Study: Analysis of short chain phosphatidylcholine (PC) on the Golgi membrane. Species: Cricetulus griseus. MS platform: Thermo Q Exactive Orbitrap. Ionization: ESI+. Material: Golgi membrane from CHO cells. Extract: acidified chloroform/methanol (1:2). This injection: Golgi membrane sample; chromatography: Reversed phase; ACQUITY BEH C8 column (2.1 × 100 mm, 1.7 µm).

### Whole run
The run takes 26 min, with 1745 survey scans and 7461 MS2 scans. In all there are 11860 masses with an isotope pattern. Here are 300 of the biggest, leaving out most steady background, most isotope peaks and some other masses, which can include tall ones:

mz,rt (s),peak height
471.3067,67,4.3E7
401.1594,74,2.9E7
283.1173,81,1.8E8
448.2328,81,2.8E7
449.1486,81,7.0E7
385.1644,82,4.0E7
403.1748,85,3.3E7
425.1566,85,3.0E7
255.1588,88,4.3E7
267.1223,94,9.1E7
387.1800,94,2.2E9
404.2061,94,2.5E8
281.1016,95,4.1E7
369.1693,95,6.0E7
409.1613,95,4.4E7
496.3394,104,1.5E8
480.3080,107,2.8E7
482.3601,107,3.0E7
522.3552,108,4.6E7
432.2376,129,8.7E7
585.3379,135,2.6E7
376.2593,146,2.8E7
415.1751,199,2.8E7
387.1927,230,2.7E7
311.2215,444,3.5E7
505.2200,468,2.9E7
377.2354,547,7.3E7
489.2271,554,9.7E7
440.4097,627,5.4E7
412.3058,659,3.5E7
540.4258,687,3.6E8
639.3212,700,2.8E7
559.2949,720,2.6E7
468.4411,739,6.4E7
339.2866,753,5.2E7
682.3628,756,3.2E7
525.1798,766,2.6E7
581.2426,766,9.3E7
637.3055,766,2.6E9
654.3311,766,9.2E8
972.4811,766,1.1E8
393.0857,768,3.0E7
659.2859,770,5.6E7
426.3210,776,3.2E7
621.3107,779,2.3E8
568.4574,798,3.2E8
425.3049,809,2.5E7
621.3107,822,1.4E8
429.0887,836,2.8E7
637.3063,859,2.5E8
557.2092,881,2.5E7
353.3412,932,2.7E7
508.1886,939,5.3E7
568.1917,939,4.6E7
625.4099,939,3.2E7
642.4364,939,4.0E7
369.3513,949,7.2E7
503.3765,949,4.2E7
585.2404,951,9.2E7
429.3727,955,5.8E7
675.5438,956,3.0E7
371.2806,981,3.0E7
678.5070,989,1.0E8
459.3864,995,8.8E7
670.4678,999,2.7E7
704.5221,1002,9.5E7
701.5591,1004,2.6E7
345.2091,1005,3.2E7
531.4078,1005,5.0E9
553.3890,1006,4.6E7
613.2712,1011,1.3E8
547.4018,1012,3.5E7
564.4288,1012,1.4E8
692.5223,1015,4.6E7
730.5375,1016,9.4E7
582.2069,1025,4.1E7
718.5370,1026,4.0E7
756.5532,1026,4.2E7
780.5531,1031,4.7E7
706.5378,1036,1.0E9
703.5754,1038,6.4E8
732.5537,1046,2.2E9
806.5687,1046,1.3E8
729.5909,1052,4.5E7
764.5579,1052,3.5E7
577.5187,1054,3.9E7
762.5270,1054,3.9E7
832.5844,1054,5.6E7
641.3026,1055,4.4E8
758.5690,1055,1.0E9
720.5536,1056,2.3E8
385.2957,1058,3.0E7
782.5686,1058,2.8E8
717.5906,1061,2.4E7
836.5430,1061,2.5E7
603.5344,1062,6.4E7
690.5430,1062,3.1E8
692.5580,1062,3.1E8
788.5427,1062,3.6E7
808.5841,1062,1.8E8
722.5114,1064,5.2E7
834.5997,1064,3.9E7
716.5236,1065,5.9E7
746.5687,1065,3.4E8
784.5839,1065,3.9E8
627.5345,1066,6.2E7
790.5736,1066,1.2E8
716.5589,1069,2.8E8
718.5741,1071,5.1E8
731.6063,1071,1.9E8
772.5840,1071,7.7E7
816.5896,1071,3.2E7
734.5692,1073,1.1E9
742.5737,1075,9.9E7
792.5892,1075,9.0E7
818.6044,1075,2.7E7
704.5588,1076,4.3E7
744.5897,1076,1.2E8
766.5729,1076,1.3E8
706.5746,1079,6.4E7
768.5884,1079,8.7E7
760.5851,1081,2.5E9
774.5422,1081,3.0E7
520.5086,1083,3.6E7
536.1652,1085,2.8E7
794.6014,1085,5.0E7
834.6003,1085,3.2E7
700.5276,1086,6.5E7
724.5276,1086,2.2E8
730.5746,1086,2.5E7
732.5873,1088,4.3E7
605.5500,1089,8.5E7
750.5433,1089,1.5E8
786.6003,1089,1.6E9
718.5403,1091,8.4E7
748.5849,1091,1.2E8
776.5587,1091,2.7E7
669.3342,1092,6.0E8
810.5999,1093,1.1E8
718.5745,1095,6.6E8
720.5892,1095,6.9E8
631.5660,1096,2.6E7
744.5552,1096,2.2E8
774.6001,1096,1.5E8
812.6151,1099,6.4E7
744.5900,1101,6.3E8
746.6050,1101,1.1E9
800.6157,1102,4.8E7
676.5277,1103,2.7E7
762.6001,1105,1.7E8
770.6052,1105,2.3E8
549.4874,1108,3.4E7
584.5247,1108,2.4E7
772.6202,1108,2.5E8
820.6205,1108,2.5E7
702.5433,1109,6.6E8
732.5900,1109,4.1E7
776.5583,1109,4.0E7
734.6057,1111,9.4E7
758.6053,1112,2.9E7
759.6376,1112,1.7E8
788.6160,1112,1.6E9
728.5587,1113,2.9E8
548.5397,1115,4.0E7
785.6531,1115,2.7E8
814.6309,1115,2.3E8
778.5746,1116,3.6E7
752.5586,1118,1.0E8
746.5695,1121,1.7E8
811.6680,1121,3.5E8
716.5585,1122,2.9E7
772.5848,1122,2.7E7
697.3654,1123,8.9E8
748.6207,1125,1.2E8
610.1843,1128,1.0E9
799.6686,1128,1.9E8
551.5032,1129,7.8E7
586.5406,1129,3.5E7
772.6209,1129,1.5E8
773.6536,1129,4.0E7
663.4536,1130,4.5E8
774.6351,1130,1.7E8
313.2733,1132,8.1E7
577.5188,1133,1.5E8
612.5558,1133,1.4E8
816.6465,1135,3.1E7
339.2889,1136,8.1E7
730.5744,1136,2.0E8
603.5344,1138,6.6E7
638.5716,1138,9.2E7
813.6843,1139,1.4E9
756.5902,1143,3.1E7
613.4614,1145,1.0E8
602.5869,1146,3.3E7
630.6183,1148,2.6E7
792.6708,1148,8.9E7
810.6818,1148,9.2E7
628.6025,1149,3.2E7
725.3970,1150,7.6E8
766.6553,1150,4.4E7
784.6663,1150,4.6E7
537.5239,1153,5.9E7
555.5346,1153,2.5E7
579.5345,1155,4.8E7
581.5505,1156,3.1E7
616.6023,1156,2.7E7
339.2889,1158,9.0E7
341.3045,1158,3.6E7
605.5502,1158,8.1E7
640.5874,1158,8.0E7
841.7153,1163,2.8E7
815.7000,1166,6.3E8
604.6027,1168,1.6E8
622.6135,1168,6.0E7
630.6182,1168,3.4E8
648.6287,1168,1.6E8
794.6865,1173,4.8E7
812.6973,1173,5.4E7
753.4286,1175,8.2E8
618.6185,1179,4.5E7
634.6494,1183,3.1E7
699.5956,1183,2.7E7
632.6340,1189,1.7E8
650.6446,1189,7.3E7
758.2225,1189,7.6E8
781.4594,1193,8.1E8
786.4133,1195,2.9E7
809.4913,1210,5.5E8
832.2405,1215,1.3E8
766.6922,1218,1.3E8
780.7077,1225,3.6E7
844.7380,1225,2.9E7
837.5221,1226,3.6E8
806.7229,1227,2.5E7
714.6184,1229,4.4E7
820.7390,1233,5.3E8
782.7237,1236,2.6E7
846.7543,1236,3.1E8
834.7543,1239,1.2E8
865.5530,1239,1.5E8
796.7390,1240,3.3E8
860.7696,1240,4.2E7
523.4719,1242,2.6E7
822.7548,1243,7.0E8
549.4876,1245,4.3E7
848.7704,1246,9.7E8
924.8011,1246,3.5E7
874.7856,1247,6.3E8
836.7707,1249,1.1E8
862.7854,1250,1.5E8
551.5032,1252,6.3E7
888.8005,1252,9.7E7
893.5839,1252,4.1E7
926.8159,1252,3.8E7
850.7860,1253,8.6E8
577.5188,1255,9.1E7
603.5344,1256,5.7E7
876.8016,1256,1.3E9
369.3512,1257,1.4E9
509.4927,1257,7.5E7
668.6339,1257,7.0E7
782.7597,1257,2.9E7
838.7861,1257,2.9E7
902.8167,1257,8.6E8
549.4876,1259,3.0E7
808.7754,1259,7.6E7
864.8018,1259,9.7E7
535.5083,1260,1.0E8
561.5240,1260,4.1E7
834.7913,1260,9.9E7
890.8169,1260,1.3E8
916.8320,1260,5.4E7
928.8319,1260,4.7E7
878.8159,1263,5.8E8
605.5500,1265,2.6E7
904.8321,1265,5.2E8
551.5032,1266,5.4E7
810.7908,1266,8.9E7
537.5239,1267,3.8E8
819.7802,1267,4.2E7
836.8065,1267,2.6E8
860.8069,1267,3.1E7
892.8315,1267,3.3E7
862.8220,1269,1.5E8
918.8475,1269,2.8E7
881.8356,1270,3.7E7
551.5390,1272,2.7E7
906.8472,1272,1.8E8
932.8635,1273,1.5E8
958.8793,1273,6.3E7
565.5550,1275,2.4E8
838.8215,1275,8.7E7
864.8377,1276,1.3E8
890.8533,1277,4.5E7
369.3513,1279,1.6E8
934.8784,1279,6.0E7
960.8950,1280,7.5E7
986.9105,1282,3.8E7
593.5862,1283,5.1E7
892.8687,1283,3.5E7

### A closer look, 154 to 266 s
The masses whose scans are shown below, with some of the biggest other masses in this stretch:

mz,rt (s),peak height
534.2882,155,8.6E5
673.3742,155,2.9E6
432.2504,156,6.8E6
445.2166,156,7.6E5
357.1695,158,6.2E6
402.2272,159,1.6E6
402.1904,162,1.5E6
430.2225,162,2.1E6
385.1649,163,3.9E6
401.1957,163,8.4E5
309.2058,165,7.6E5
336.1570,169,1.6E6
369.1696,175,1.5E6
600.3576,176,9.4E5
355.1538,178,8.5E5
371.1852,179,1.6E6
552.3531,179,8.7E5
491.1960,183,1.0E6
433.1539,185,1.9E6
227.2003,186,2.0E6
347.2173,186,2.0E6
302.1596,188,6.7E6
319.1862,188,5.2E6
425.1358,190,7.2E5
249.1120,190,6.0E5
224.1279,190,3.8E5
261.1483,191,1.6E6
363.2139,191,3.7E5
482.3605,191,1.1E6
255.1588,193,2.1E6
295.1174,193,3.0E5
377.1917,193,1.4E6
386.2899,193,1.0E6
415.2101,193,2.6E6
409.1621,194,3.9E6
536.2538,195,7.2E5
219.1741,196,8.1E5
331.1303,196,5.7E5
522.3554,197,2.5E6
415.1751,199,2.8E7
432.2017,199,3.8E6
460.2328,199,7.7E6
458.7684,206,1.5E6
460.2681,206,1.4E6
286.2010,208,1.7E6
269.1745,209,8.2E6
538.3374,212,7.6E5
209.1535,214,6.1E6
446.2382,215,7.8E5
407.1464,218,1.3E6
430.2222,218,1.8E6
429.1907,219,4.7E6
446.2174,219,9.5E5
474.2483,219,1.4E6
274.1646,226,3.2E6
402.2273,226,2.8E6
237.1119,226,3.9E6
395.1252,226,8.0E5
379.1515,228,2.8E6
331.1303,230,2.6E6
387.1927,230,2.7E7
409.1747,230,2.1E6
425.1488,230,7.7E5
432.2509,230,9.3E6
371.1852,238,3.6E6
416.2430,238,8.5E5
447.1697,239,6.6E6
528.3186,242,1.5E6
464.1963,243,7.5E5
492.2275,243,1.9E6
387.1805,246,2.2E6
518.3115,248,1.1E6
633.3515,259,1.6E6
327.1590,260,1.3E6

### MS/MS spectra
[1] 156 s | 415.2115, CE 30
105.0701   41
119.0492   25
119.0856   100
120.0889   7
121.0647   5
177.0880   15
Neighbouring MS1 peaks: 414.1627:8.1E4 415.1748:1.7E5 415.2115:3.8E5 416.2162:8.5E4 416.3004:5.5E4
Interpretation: Ion C24H31O6+, likely [M+H]+ of C24H30O6; structure open.
Peak assignments:
- 105.0701 = C8H9+
- 119.0492 = C8H7O+
- 119.0856 = C9H11+
- 121.0647 = C8H9O+
Candidates for C24H30O6 [M+H]+, with the chance of each:
- Dimethyldibenzylidene sorbitol, Cc1ccc(C2OC3COC(c4ccc(C)c(C)c4)OC3C(C(O)CO)O2)cc1C 0.09
- Cc1ccc(C2OC3COC(c4ccc(C)cc4C)OC3C(C(O)CO)O2)c(C)c1 0.05
- Cc1ccc(C2OCC3OC(c4ccc(C(C)C)cc4)OC(C(O)CO)C3O2)cc1 (in silico) 0.03
- not listed 0.83

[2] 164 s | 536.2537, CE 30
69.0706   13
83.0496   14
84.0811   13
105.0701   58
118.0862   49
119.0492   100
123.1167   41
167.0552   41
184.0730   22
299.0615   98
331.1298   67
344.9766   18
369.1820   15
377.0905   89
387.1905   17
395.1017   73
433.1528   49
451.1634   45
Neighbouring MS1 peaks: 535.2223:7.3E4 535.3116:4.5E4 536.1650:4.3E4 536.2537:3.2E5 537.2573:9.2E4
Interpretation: Fragments with one fitting formula: 118.0862 C5H12NO2+, 105.0701 C8H9+, 84.0811 C5H10N+, 83.0496 C5H7O+, 69.0706 C5H9+. No formula scored well. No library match.

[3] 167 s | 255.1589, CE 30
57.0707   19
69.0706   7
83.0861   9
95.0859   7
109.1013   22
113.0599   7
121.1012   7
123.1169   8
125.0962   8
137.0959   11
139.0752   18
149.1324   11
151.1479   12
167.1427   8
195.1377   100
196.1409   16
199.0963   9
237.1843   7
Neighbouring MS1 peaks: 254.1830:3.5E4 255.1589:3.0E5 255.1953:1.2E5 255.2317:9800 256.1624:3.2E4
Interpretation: Ion C14H23O4+, likely [M+H]+ of C14H22O4; structure open.
Peak assignments:
- 57.0707 = C4H9+
- 69.0706 = C5H9+
- 83.0861 = C6H11+
- 95.0859 = C7H11+
- 109.1013 = C8H13+
- 113.0599 = C6H9O2+
- 121.1012 = C9H13+
- 125.0962 = C8H13O+
- 137.0959 = C9H13O+
- 139.0752 = C8H11O2+
- 149.1324 = C11H17+
- 151.1479 = C11H19+
- 167.1427 = C11H19O+
- 195.1377 = C12H19O2+
- 199.0963 = C10H15O4+

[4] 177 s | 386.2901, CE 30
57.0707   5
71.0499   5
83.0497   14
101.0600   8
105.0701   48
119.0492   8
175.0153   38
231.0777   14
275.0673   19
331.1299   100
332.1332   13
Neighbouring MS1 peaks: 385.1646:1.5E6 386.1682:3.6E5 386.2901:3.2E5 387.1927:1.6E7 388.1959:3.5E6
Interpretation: Fragments with one fitting formula: 105.0701 C8H9+, 101.0600 C5H9O2+, 83.0497 C5H7O+, 71.0499 C4H7O+. No formula scored well. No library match. The spectrum may be mixed.

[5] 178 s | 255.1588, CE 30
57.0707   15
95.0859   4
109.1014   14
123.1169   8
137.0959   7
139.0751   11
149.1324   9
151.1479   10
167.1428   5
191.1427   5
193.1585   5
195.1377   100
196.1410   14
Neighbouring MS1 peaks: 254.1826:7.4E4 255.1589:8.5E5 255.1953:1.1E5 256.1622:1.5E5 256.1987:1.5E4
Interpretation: Ion C14H23O4+, likely [M+H]+ of C14H22O4; structure open.
Peak assignments:
- 57.0707 = C4H9+
- 95.0859 = C7H11+
- 109.1014 = C8H13+
- 137.0959 = C9H13O+
- 139.0751 = C8H11O2+
- 149.1324 = C11H17+
- 151.1479 = C11H19+
- 167.1428 = C11H19O+
- 191.1427 = C13H19O+
- 193.1585 = C13H21O+
- 195.1377 = C12H19O2+

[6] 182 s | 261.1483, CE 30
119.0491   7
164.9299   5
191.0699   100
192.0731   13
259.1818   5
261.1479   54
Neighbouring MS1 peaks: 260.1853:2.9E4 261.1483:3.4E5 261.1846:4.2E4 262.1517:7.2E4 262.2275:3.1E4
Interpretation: Ion C16H21O3+, likely [M+H]+ of C16H20O3; structure open.
Peak assignments:
- 119.0491 = C8H7O+
- 191.0699 = C11H11O3+
- 261.1479 = precursor

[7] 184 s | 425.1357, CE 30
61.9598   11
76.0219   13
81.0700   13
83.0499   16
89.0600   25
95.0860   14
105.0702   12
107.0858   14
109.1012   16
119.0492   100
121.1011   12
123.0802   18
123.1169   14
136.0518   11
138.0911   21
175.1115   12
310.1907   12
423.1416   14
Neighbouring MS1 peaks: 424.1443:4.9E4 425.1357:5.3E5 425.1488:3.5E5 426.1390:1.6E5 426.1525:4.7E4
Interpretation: Ion C22H26KO6+, likely [M+K]+ of C22H26O6; structure open. This ion alone may not settle the call.
Peak assignments:
- 81.0700 = C6H9+
- 83.0499 = C5H7O+
- 95.0860 = C7H11+
- 105.0702 = C8H9+
- 107.0858 = C8H11+
- 109.1012 = C8H13+
- 119.0492 = C8H7O+
- 121.1011 = C9H13+
- 123.0802 = C8H11O+
- 136.0518 = C8H8O2+•
- 175.1115 = C12H15O+

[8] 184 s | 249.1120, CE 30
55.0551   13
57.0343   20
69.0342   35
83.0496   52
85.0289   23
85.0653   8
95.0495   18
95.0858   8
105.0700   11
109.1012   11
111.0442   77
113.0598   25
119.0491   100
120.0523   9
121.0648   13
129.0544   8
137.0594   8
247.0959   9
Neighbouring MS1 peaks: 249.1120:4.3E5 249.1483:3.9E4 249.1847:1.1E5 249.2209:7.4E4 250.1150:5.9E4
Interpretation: The ion is C14H17O4+.
Peak assignments:
- 55.0551 = C4H7+
- 57.0343 = C3H5O+
- 69.0342 = C4H5O+
- 83.0496 = C5H7O+
- 85.0289 = C4H5O2+
- 85.0653 = C5H9O+
- 95.0495 = C6H7O+
- 95.0858 = C7H11+
- 105.0700 = C8H9+
- 109.1012 = C8H13+
- 111.0442 = C6H7O2+
- 113.0598 = C6H9O2+
- 119.0491 = C8H7O+
- 121.0648 = C8H9O+
- 129.0544 = C6H9O3+
- 137.0594 = C8H9O2+
Candidates for C14H16O4 [M+H]+, with the chance of each:
- Cc1ccc(C2OCC3OC=CC(O)C3O2)cc1 0.10
- not listed 0.90

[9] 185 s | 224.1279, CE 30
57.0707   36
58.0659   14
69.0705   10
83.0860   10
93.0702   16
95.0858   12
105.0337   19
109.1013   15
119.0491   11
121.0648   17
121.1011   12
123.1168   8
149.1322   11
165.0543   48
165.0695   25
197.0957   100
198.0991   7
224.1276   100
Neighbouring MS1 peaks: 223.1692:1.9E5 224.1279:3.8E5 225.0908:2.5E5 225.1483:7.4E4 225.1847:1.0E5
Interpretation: Tentative composition C12H18NO3+.
Peak assignments:
- 57.0707 = C4H9+
- 58.0659 = C3H8N+
- 69.0705 = C5H9+
- 83.0860 = C6H11+
- 93.0702 = C7H9+
- 95.0858 = C7H11+
- 105.0337 = C7H5O+
- 109.1013 = C8H13+
- 119.0491 = C8H7O+
- 121.0648 = C8H9O+
- 121.1011 = C9H13+
- 149.1322 = C11H17+
- 165.0543 = C9H9O3+
- 224.1276 = precursor

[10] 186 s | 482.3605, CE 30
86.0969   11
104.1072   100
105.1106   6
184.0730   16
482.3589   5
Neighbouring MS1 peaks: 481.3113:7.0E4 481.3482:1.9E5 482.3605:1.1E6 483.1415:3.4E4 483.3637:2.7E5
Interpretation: Lipid LPC O-16:0 (C24H52NO6P, [M+H]+), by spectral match. Belongs to ether lysophosphatidylcholine.
Peak assignments:
- 86.0969 = C5H12N+
- 104.1072 = C5H14NO+
- 184.0730 = C5H15NO4P+
- 482.3589 = precursor

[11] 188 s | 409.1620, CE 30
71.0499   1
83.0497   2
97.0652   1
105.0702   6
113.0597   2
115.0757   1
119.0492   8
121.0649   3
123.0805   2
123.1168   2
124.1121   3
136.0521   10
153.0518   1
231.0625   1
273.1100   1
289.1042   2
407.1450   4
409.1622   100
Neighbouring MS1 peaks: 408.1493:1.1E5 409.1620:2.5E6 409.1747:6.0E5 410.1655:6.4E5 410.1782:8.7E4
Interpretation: Tentative composition C22H26NaO6+.
Peak assignments:
- 71.0499 = C4H7O+
- 83.0497 = C5H7O+
- 97.0652 = C6H9O+
- 105.0702 = C8H9+
- 113.0597 = C6H9O2+
- 115.0757 = C6H11O2+
- 119.0492 = C8H7O+
- 121.0649 = C8H9O+
- 123.0805 = C8H11O+
- 136.0521 = C8H8O2+•
- 153.0518 = C6H10NaO3+
- 231.0625 = C11H12NaO4+
- 273.1100 = C14H18NaO4+
- 289.1042 = C14H18NaO5+
- 409.1622 = precursor

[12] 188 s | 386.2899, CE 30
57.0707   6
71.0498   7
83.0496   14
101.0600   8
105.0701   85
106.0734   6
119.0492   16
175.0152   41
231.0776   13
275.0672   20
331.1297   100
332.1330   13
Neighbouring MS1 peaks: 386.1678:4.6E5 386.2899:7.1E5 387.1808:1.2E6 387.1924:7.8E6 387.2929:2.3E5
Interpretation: Fragments with one fitting formula: 105.0701 C8H9+, 101.0600 C5H9O2+, 83.0496 C5H7O+, 71.0498 C4H7O+. No formula scored well. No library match.

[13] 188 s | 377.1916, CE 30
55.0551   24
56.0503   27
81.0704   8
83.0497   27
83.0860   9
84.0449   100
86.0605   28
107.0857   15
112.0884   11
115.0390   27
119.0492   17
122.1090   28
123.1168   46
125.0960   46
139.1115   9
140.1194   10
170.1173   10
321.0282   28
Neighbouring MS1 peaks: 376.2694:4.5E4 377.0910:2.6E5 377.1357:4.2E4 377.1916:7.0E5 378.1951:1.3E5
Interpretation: Tentative formulas, best first: C16H29N2O8+, score 0.57. If right, neutral C16H28N2O8, [M+H]+. Assuming C16H29N2O8+: assigned ions: 170.1173 C9H16NO2+, 139.1115 C9H15O+, 125.0960 C8H13O+, 119.0492 C8H7O+, 115.0390 C5H7O3+, 107.0857 C8H11+, 86.0605 C4H8NO+, 84.0449 C4H6NO+, 83.0860 C6H11+, 83.0497 C5H7O+, 81.0704 C6H9+, 56.0503 C3H6N+, 55.0551 C4H7+. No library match.

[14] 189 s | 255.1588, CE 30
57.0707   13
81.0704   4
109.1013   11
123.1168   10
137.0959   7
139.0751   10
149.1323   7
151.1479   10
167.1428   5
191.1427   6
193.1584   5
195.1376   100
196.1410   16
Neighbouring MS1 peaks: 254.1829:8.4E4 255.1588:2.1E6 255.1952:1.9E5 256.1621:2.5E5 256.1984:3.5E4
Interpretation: Ion C14H23O4+, likely [M+H]+ of C14H22O4; structure open.
Peak assignments:
- 57.0707 = C4H9+
- 81.0704 = C6H9+
- 109.1013 = C8H13+
- 137.0959 = C9H13O+
- 139.0751 = C8H11O2+
- 149.1323 = C11H17+
- 151.1479 = C11H19+
- 167.1428 = C11H19O+
- 191.1427 = C13H19O+
- 193.1584 = C13H21O+
- 195.1376 = C12H19O2+

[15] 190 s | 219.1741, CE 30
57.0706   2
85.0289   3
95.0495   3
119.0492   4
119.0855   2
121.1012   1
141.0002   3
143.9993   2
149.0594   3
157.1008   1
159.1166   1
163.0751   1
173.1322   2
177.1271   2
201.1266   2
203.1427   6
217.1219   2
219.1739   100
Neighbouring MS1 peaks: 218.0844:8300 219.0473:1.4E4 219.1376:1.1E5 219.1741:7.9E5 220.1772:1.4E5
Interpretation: Tentative composition C15H23O+.
Peak assignments:
- 57.0706 = C4H9+
- 95.0495 = C6H7O+
- 119.0492 = C8H7O+
- 119.0855 = C9H11+
- 121.1012 = C9H13+
- 157.1008 = C12H13+
- 159.1166 = C12H15+
- 173.1322 = C13H17+
- 177.1271 = C12H17O+
- 203.1427 = C14H19O+
- 219.1739 = precursor

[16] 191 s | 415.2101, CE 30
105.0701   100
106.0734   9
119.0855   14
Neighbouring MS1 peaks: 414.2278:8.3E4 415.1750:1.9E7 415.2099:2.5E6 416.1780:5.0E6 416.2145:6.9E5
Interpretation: Ion C24H31O6+, likely [M+H]+ of C24H30O6; structure open. The spectrum may be mixed.
Peak assignments:
- 105.0701 = C8H9+
- 119.0855 = C9H11+
Candidates for C24H30O6 [M+H]+, with the chance of each:
- Dimethyldibenzylidene sorbitol, Cc1ccc(C2OC3COC(c4ccc(C)c(C)c4)OC3C(C(O)CO)O2)cc1C 0.09
- Cc1ccc(C2OC3COC(c4ccc(C)cc4C)OC3C(C(O)CO)O2)c(C)c1 0.05
- Cc1ccc(C2OCC3OC(c4ccc(C(C)C)cc4)OC(C(O)CO)C3O2)cc1 (in silico) 0.03
- not listed 0.83

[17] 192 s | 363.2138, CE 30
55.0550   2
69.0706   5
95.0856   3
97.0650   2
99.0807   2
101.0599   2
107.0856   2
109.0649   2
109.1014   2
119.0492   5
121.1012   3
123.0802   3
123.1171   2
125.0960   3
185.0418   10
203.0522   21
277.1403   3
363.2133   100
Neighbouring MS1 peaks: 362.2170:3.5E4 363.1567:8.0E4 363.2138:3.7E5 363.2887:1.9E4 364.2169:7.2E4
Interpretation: Fragments with one fitting formula: 125.0960 C8H13O+, 121.1012 C9H13+, 109.1014 C8H13+, 109.0649 C7H9O+, 107.0856 C8H11+, 101.0599 C5H9O2+, 99.0807 C6H11O+, 97.0650 C6H9O+, 95.0856 C7H11+, 69.0706 C5H9+. No formula scored well. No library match.

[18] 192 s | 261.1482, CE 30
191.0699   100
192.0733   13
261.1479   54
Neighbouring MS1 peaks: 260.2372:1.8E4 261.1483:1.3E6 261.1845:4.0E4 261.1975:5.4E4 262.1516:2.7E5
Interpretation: The ion is C16H21O3+.
Peak assignments:
- 191.0699 = C11H11O3+
- 261.1479 = precursor

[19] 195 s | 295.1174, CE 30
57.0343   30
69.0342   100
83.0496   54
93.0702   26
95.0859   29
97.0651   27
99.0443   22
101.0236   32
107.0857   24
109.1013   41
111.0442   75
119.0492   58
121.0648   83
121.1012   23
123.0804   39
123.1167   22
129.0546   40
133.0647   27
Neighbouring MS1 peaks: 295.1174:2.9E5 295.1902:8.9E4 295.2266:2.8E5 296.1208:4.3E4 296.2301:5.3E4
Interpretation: Ion C15H19O6+, likely [M+H]+ of C15H18O6; structure open. The spectrum may be mixed.
Peak assignments:
- 57.0343 = C3H5O+
- 69.0342 = C4H5O+
- 83.0496 = C5H7O+
- 93.0702 = C7H9+
- 95.0859 = C7H11+
- 97.0651 = C6H9O+
- 99.0443 = C5H7O2+
- 101.0236 = C4H5O3+
- 107.0857 = C8H11+
- 109.1013 = C8H13+
- 111.0442 = C6H7O2+
- 119.0492 = C8H7O+
- 121.0648 = C8H9O+
- 121.1012 = C9H13+
- 123.0804 = C8H11O+
- 129.0546 = C6H9O3+
- 133.0647 = C9H9O+

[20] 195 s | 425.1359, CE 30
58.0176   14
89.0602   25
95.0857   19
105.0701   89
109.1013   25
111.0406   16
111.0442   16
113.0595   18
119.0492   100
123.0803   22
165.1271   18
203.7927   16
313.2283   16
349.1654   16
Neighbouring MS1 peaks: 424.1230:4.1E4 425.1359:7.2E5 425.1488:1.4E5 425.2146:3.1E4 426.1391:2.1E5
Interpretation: Tentatively Cc1ccc(C2OC3COC(c4ccc(C)cc4)OC3C(C(O)CO)O2)cc1 or a related isomer (C22H26O6, [M+K]+). This ion alone may not settle the call.
Peak assignments:
- 95.0857 = C7H11+
- 105.0701 = C8H9+
- 109.1013 = C8H13+
- 111.0442 = C6H7O2+
- 113.0595 = C6H9O2+
- 119.0492 = C8H7O+
- 123.0803 = C8H11O+
- 165.1271 = C11H17O+
- 349.1654 = C19H25O6+

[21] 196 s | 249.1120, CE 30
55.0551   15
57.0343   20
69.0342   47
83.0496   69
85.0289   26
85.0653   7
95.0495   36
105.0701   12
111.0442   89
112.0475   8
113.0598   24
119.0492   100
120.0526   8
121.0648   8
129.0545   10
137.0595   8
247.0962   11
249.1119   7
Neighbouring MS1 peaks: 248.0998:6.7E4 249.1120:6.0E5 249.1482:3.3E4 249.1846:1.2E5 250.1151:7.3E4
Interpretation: The ion is C14H17O4+.
Peak assignments:
- 55.0551 = C4H7+
- 57.0343 = C3H5O+
- 69.0342 = C4H5O+
- 83.0496 = C5H7O+
- 85.0289 = C4H5O2+
- 85.0653 = C5H9O+
- 95.0495 = C6H7O+
- 105.0701 = C8H9+
- 111.0442 = C6H7O2+
- 113.0598 = C6H9O2+
- 119.0492 = C8H7O+
- 121.0648 = C8H9O+
- 129.0545 = C6H9O3+
- 137.0595 = C8H9O2+
- 249.1119 = precursor
Candidates for C14H16O4 [M+H]+, with the chance of each:
- Cc1ccc(C2OCC3OC=CC(O)C3O2)cc1 0.10
- not listed 0.90

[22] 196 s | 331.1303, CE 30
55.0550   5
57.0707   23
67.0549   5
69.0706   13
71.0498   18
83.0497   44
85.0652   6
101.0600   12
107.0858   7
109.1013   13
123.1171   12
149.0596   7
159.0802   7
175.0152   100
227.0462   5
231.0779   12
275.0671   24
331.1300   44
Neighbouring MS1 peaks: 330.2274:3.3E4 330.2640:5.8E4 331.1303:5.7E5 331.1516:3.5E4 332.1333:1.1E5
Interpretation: Tentative composition C20H20NaO3+. This ion alone may not settle the call.
Peak assignments:
- 55.0550 = C4H7+
- 57.0707 = C4H9+
- 67.0549 = C5H7+
- 69.0706 = C5H9+
- 71.0498 = C4H7O+
- 83.0497 = C5H7O+
- 85.0652 = C5H9O+
- 101.0600 = C5H9O2+
- 107.0858 = C8H11+
- 109.1013 = C8H13+
- 149.0596 = C9H9O2+
- 159.0802 = C11H11O+
- 227.0462 = C15H8NaO+
- 231.0779 = C15H12NaO+
- 331.1300 = precursor

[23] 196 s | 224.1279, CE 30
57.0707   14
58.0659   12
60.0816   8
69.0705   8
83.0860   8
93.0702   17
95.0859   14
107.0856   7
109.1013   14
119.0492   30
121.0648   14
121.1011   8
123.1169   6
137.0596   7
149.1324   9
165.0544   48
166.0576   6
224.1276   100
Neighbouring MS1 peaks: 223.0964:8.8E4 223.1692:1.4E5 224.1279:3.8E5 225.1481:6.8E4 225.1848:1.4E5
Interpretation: Tentative composition C12H18NO3+.
Peak assignments:
- 57.0707 = C4H9+
- 58.0659 = C3H8N+
- 60.0816 = C3H10N+
- 69.0705 = C5H9+
- 83.0860 = C6H11+
- 93.0702 = C7H9+
- 95.0859 = C7H11+
- 107.0856 = C8H11+
- 109.1013 = C8H13+
- 119.0492 = C8H7O+
- 121.0648 = C8H9O+
- 121.1011 = C9H13+
- 137.0596 = C8H9O2+
- 149.1324 = C11H17+
- 165.0544 = C9H9O3+
- 224.1276 = precursor

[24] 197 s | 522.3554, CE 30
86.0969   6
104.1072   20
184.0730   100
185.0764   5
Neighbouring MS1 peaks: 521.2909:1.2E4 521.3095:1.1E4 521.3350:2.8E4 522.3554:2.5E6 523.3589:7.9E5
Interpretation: lysophosphatidylcholine; LPC 18:1; C26H52NO7P; [M+H]+. Double-bond position and branching are not determined.
Peak assignments:
- 86.0969 = C5H12N+
- 104.1072 = C5H14NO+
- 184.0730 = C5H15NO4P+

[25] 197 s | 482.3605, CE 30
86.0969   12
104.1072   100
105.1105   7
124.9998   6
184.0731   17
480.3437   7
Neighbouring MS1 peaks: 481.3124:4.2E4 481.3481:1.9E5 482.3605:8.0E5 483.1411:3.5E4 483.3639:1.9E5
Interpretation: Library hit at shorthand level: LPC O-16:0 | C24H52NO6P | [M+H]+. (ether lysophosphatidylcholine).
Peak assignments:
- 86.0969 = C5H12N+
- 104.1072 = C5H14NO+
- 124.9998 = C2H6O4P+
- 184.0731 = C5H15NO4P+

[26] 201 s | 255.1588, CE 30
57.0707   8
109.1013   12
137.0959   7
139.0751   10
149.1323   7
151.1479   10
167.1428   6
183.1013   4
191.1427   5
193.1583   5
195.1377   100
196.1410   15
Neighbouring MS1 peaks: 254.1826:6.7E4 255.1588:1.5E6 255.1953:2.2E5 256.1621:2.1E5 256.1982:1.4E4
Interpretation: Ion C14H23O4+, likely [M+H]+ of C14H22O4; structure open.
Peak assignments:
- 57.0707 = C4H9+
- 109.1013 = C8H13+
- 137.0959 = C9H13O+
- 139.0751 = C8H11O2+
- 149.1323 = C11H17+
- 151.1479 = C11H19+
- 167.1428 = C11H19O+
- 183.1013 = C10H15O3+
- 191.1427 = C13H19O+
- 193.1583 = C13H21O+
- 195.1377 = C12H19O2+

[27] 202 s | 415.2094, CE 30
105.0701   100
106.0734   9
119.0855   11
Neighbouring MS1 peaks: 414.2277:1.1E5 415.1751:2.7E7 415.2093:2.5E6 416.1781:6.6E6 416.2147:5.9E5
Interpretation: Ion C24H31O6+, likely [M+H]+ of C24H30O6; structure open. The spectrum may be mixed.
Peak assignments:
- 105.0701 = C8H9+
- 119.0855 = C9H11+
Candidates for C24H30O6 [M+H]+, with the chance of each:
- Dimethyldibenzylidene sorbitol, Cc1ccc(C2OC3COC(c4ccc(C)c(C)c4)OC3C(C(O)CO)O2)cc1C 0.09
- Cc1ccc(C2OC3COC(c4ccc(C)cc4C)OC3C(C(O)CO)O2)c(C)c1 0.05
- Cc1ccc(C2OCC3OC(c4ccc(C(C)C)cc4)OC(C(O)CO)C3O2)cc1 (in silico) 0.03
- not listed 0.83

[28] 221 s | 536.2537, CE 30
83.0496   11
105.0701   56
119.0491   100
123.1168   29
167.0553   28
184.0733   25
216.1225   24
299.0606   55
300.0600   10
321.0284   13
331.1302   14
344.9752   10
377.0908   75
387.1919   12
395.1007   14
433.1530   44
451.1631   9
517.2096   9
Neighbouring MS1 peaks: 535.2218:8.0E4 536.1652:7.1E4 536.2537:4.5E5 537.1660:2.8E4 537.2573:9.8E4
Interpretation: Fragments with one fitting formula: 105.0701 C8H9+, 83.0496 C5H7O+. No formula scored well. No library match.

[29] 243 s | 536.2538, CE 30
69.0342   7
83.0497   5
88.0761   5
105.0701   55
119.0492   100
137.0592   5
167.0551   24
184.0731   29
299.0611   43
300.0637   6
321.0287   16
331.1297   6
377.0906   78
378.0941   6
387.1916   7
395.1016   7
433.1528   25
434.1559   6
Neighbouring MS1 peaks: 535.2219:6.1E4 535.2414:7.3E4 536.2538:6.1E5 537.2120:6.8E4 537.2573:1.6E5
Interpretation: Fragments with one fitting formula: 105.0701 C8H9+, 88.0761 C4H10NO+, 69.0342 C4H5O+. No formula scored well. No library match.

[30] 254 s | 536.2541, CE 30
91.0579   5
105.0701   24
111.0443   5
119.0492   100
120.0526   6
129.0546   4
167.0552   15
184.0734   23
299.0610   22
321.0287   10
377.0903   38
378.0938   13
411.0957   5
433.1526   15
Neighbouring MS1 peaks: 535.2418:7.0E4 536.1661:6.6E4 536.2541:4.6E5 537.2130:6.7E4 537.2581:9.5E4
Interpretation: Fragments with one fitting formula: 111.0443 C6H7O2+, 105.0701 C8H9+. No formula scored well. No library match.

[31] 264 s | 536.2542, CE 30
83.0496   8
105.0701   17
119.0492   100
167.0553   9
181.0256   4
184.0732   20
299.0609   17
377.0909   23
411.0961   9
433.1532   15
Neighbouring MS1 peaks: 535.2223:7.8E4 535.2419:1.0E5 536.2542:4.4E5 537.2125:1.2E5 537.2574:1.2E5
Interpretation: Fragments with one fitting formula: 105.0701 C8H9+, 83.0496 C5H7O+. No formula scored well. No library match.

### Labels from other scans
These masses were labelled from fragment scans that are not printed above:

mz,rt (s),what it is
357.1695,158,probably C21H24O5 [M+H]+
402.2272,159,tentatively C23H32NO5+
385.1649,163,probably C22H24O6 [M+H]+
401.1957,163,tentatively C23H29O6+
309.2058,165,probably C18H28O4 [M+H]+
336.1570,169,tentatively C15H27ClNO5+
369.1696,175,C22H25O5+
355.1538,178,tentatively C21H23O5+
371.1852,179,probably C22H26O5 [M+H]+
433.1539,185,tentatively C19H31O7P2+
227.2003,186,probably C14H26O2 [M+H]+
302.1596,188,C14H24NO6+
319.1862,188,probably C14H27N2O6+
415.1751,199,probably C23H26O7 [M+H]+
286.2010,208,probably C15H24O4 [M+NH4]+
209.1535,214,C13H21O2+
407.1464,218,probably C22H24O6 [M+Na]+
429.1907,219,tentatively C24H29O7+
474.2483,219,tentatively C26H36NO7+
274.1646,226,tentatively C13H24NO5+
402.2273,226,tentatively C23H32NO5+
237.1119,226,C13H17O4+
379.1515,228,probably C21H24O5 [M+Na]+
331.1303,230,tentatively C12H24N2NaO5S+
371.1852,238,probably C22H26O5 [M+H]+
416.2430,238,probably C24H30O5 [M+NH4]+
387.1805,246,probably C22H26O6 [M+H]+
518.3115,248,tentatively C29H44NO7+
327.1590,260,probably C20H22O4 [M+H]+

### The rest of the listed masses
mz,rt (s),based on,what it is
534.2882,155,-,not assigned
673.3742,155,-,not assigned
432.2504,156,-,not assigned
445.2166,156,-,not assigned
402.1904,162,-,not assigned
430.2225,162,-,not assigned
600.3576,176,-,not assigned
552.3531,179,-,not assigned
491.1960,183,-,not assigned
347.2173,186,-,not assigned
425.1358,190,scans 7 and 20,"tentatively Cc1ccc(C2OC3COC(c4ccc(C)cc4)OC3C(C(O)CO)O2)cc1 or an isomer, C22H26O6 [M+K]+"
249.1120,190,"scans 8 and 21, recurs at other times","C14H17O4+ (perhaps background, or a peak's tail)"
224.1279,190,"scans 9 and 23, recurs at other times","tentatively C12H18NO3+ (perhaps background, or a peak's tail)"
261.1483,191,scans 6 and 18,probably C16H20O3 [M+H]+
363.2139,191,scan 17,not assigned
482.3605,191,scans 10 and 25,"putatively LPC O-16:0, C24H52NO6P [M+H]+"
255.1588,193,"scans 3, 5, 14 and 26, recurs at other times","probably C14H22O4 [M+H]+ (perhaps background, or a peak's tail)"
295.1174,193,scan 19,probably C15H18O6 [M+H]+ (the spectrum may be mixed)
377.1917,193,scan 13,not assigned
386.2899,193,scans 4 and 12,not assigned
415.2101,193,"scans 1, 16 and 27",probably C24H30O6 [M+H]+
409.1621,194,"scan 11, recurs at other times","tentatively C22H26NaO6+ (perhaps background, or a peak's tail)"
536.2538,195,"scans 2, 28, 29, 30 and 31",not assigned
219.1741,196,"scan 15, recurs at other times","tentatively C15H23O+ (perhaps background, or a peak's tail)"
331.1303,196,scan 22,tentatively C20H20NaO3+
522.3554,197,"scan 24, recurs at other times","LPC 18:1, C26H52NO7P [M+H]+ (perhaps background, or a peak's tail)"
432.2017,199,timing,probably [M+NH4]+ of the molecule that gives 415.1751 (C23H26O7)
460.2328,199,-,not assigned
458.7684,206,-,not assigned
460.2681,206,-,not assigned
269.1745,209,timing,probably [M+H]+ of the molecule that gives 286.2010 (C15H24O4)
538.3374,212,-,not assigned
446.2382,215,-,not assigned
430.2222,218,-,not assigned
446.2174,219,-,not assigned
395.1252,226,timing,probably [M+K]+ of the molecule that gives 379.1515 (C21H24O5)
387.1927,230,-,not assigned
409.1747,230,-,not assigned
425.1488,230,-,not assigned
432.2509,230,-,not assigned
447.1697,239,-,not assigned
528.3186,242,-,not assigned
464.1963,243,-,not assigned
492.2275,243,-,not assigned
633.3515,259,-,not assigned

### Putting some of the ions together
- At 199 s, 2 masses probably come from one molecule, C23H26O7: 415.1751 [M+H]+ and 432.2017 [M+NH4]+.
- At 208 s, 2 masses probably come from one molecule, C15H24O4: 286.2010 [M+NH4]+ and 269.1745 [M+H]+.
- At 228 s, 2 masses probably come from one molecule, C21H24O5: 379.1515 [M+Na]+ and 395.1252 [M+K]+.